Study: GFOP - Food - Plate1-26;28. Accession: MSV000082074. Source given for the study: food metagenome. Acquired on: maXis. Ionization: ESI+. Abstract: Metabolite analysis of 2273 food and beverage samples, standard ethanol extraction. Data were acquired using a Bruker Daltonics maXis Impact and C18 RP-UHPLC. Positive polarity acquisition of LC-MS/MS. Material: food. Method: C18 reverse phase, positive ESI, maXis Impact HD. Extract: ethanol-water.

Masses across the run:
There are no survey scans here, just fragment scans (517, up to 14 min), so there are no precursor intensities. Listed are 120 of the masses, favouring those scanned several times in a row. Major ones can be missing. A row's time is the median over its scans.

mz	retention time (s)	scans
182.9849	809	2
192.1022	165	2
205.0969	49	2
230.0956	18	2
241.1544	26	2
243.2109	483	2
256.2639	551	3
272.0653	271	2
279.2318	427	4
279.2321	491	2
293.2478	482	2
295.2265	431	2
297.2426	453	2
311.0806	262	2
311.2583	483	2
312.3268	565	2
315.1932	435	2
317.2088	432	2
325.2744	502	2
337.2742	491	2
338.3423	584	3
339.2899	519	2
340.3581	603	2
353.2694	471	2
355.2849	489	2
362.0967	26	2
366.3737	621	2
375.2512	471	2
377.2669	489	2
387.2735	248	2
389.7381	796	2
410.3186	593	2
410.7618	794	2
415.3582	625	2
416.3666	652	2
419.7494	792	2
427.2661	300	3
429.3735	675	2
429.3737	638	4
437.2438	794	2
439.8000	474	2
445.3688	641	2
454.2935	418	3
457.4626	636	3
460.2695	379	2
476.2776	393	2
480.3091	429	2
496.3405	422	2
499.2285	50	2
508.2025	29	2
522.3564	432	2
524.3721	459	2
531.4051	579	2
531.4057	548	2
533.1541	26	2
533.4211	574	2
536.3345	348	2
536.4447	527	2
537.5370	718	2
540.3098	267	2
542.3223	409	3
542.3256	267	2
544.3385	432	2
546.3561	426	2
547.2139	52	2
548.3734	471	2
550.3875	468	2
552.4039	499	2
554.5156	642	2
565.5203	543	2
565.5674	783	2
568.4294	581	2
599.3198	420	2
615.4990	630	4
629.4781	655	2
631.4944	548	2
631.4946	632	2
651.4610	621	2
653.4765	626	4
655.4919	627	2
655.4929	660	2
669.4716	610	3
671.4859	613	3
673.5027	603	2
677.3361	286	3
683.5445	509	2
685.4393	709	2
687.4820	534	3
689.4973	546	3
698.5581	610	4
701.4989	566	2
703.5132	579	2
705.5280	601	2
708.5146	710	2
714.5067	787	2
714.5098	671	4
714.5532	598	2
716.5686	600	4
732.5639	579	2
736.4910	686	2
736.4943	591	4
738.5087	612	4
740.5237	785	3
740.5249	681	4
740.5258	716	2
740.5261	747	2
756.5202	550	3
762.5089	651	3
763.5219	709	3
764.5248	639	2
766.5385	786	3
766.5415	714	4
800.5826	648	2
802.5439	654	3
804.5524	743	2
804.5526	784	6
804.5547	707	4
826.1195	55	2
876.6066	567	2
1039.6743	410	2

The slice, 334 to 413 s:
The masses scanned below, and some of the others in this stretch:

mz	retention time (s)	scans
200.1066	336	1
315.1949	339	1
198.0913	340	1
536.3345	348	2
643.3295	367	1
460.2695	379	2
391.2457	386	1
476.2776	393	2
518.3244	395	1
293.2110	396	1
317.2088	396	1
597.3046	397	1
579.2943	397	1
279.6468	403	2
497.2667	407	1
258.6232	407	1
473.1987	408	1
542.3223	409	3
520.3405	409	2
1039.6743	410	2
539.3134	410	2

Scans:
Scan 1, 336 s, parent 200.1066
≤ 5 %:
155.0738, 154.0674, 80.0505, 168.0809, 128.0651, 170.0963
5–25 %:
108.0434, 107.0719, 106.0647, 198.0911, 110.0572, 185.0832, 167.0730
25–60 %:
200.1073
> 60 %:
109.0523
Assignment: Ion C13H14NO+, likely [M+H]+ of C13H13NO; structure open. (p = 0.98).
Assigned peaks: 200.1073 C13H14NO+ precursor | 109.0523 C6H7NO+• | 108.0434 C6H6NO+ (loss of C7H8) | 107.0719 C7H9N+• | 106.0647 C7H8N+ (loss of C6H6O)

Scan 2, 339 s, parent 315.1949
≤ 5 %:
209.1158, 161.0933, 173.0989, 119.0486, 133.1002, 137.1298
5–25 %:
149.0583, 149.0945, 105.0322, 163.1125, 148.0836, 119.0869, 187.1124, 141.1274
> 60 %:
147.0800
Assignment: Best ion formula, uncertain: C20H27O3+. This scan alone may not settle the call. (p = 0.87).
Assigned peaks: 187.1124 C13H15O+ | 163.1125 C11H15O+ | 147.0800 C10H11O+ | 141.1274 C9H17O+

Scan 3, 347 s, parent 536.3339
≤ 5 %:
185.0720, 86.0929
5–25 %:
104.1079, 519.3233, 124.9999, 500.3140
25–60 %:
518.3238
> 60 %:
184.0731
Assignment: Ion C26H51NO8P+, likely [M+H]+ of C26H50NO8P; structure open. (p = 0.81).
Assigned peaks: 518.3238 C26H49NO7P+ (loss of H2O) | 500.3140 C26H47NO6P+ (loss of 2 H2O) | 184.0731 C5H15NO4P+ | 124.9999 C2H6O4P+

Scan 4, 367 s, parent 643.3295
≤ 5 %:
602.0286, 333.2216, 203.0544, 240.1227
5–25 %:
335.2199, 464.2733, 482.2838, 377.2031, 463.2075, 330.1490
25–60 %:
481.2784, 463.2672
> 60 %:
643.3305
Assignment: Best ion formula, uncertain: C30H52NaO13+. (p = 0.56).
Assigned peaks: 643.3305 C30H52NaO13+ precursor | 463.2672 C24H40NaO7+ | 335.2199 C18H32NaO4+ | 333.2216 C24H29O+ | 203.0544 C8H11O6+

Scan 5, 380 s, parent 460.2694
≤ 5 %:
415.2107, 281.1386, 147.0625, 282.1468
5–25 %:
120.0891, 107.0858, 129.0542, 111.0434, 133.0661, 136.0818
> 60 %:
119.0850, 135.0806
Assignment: Best ion formula, uncertain: C26H38NO6+. This scan alone may not settle the call. (p = 0.70).
Assigned peaks: 415.2107 C24H31O6+ (loss of C2H7N) | 281.1386 C15H21O5+ | 135.0806 C9H11O+ | 129.0542 C6H9O3+ | 119.0850 C9H11+ | 111.0434 C6H7O2+ | 107.0858 C8H11+

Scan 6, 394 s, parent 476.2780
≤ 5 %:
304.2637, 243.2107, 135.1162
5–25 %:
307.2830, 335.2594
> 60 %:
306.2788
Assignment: Ion C23H43NO7P+, likely [M+H]+ of C23H42NO7P; structure open. (p = 0.96).
Assigned peaks: 335.2594 C21H35O3+ | 306.2788 C20H36NO+ | 304.2637 C20H34NO+

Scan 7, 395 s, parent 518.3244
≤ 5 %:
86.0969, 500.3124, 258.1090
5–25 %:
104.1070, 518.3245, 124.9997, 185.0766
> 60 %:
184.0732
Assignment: [M+H]+ of LPC 18:3, C26H48NO7P (rule-based lipid annotation).
Assigned peaks: 518.3245 C26H49NO7P+ precursor | 184.0732 C5H15NO4P+ | 124.9997 C2H6O4P+ | 104.1070 C5H14NO+ | 86.0969 C5H12N+

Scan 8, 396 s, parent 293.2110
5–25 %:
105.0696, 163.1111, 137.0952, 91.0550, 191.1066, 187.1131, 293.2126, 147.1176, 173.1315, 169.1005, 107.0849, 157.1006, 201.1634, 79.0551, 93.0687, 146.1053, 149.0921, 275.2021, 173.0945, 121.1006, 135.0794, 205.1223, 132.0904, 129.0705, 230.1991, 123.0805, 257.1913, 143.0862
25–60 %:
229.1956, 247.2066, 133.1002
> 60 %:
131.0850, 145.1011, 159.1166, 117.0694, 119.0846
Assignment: Composition C18H29O3+; not identified further. (p = 0.99).
Assigned peaks: 293.2126 C18H29O3+ precursor | 247.2066 C17H27O+ (loss of CH2O2) | 229.1956 C17H25+ (loss of CH2O2 + H2O) | 205.1223 C13H17O2+ (loss of C5H12O) | 201.1634 C15H21+ (loss of C3H8O3) | 191.1066 C12H15O2+ | 173.1315 C13H17+ | 163.1111 C11H15O+ | 159.1166 C12H15+ | 157.1006 C12H13+ | 147.1176 C11H15+ | 145.1011 C11H13+ | 143.0862 C11H11+ | 137.0952 C9H13O+ | 135.0794 C9H11O+ | 133.1002 C10H13+ | 131.0850 C10H11+ | 129.0705 C10H9+ | 123.0805 C8H11O+ | 121.1006 C9H13+ | 119.0846 C9H11+ | 117.0694 C9H9+ | 107.0849 C8H11+ | 105.0696 C8H9+ | 91.0550 C7H7+ | 79.0551 C6H7+

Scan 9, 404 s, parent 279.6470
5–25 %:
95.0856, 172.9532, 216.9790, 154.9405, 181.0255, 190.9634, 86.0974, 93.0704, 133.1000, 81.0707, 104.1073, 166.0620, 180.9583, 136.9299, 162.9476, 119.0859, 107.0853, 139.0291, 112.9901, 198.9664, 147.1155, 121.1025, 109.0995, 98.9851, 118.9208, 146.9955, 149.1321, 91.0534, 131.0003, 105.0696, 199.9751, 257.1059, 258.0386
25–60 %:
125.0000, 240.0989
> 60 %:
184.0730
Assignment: Unassigned.

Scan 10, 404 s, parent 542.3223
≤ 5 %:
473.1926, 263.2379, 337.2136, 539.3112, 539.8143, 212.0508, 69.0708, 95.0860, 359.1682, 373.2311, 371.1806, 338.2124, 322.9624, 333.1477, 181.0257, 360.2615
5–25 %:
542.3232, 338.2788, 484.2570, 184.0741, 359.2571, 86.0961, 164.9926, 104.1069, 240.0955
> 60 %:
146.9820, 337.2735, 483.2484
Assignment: Ion C26H50NNaO7P+, likely [M+Na]+ of C26H50NO7P; structure open. (p = 0.99). Likely class: Glycerophospholipids.
Assigned peaks: 542.3232 C26H50NNaO7P+ precursor | 483.2484 C23H41NaO7P+ (loss of C3H9N) | 337.2735 C21H37O3+ | 337.2136 C16H34O5P+ | 263.2379 C18H31O+ | 164.9926 C2H7NaO5P+ | 146.9820 C2H5NaO4P+ | 104.1069 C5H14NO+ | 86.0961 C5H12N+

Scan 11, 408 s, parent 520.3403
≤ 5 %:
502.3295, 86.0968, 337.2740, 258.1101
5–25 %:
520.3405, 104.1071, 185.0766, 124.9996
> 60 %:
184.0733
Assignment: Elutes with scan 10, and the two masses fit one molecule, C26H50NO7P, as [M+Na]+ there and [M+H]+ here. Fragments are those of a lysophosphatidylcholine. Mass fits LPC 18:2, C26H50NO7P, as [M+H]+. Double-bond position and branching are not determined.
Assigned peaks: 520.3405 C26H51NO7P+ precursor | 502.3295 C26H49NO6P+ (loss of H2O) | 184.0733 C5H15NO4P+ | 124.9996 C2H6O4P+ | 104.1071 C5H14NO+

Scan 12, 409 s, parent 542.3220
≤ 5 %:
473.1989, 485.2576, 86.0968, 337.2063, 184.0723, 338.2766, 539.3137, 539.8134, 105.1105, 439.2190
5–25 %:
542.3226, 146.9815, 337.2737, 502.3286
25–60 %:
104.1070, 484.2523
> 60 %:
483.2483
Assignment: Comes out with scan 11, and together they fit one molecule, C26H50NO7P, as [M+H]+ there and [M+Na]+ here. So this ion is probably C26H50NNaO7P+.
Assigned peaks: 483.2483 C23H41NaO7P+ (loss of C3H9N) | 337.2737 C21H37O3+ | 146.9815 C2H5NaO4P+ | 104.1070 C5H14NO+

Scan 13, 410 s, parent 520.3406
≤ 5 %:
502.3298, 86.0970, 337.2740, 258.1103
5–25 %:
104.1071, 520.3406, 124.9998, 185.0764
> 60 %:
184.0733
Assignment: Appears at about the same time as scan 10, and the two masses fit one molecule, C26H50NO7P, as [M+Na]+ there and [M+H]+ here. lysophosphatidylcholine; LPC 18:2; C26H50NO7P; [M+H]+. Double-bond position and branching are not determined.
Assigned peaks: 520.3406 C26H51NO7P+ precursor | 502.3298 C26H49NO6P+ (loss of H2O) | 184.0733 C5H15NO4P+ | 124.9998 C2H6O4P+ | 104.1071 C5H14NO+

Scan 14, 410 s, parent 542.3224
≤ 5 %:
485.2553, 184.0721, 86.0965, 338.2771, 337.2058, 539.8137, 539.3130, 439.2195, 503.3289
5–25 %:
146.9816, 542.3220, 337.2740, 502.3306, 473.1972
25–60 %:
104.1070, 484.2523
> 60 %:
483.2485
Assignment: Appears at about the same time as scan 11, and together they fit one molecule, C26H50NO7P, as [M+H]+ there and [M+Na]+ here. That would make the ion C26H50NNaO7P+.
Assigned peaks: 542.3220 C26H50NNaO7P+ precursor | 502.3306 C26H49NO6P+ (loss of HNaO) | 483.2485 C23H41NaO7P+ (loss of C3H9N) | 337.2740 C21H37O3+ | 146.9816 C2H5NaO4P+ | 104.1070 C5H14NO+ | 86.0965 C5H12N+

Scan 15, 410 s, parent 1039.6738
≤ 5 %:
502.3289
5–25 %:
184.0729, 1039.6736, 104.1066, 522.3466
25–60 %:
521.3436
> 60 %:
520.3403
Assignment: Appears at about the same time as scan 11, and together they fit one molecule, C26H50NO7P, as [M+H]+ there and [2M+H]+ here. That would make the ion C52H101N2O14P2+.

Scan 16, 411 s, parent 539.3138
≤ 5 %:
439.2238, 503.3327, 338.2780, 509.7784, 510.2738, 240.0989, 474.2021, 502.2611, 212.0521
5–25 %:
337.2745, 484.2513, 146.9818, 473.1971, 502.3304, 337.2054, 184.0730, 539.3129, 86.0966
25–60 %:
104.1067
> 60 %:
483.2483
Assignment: Best ion formula, uncertain: C29H48O7P+. This ion alone may not settle the call. (p = 0.59).
Assigned peaks: 539.3129 C29H48O7P+ precursor | 483.2483 C25H40O7P+ (loss of C4H8) | 439.2238 C23H36O6P+ | 337.2745 C21H37O3+

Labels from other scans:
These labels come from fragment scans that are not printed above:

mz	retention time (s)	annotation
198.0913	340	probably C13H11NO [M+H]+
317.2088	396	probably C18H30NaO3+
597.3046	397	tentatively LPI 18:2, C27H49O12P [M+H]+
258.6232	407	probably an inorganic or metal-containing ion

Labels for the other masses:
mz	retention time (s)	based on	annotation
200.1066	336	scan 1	probably C13H13NO [M+H]+
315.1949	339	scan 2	tentatively C20H27O3+
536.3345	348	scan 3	probably C26H50NO8P [M+H]+
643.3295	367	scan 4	tentatively C30H52NaO13+
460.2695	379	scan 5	tentatively C26H38NO6+
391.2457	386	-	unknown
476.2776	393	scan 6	probably C23H42NO7P [M+H]+
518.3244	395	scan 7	LPC 18:3, C26H48NO7P [M+H]+
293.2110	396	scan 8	C18H29O3+
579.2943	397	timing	probably [M+H-H2O]+ of the molecule that gives 597.3046 (tentatively LPI 18:2)
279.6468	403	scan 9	unknown
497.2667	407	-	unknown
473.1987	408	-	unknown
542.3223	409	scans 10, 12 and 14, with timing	probably [M+Na]+ of the molecule that gives 520.3405 (LPC 18:2)
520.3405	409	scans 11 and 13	LPC 18:2, C26H50NO7P [M+H]+
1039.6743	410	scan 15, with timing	probably [2M+H]+ of the molecule that gives 520.3405 (LPC 18:2)
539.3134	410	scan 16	tentatively C29H48O7P+

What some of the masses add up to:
- At 397 s, 2 masses probably come from one molecule, tentatively LPI 18:2 (C27H49O12P): 597.3046 [M+H]+ and 579.2943 [M+H-H2O]+.
- At 409 s, 3 masses probably come from one molecule, LPC 18:2 (C26H50NO7P): 520.3405 [M+H]+, 542.3223 [M+Na]+ and 1039.6743 [2M+H]+.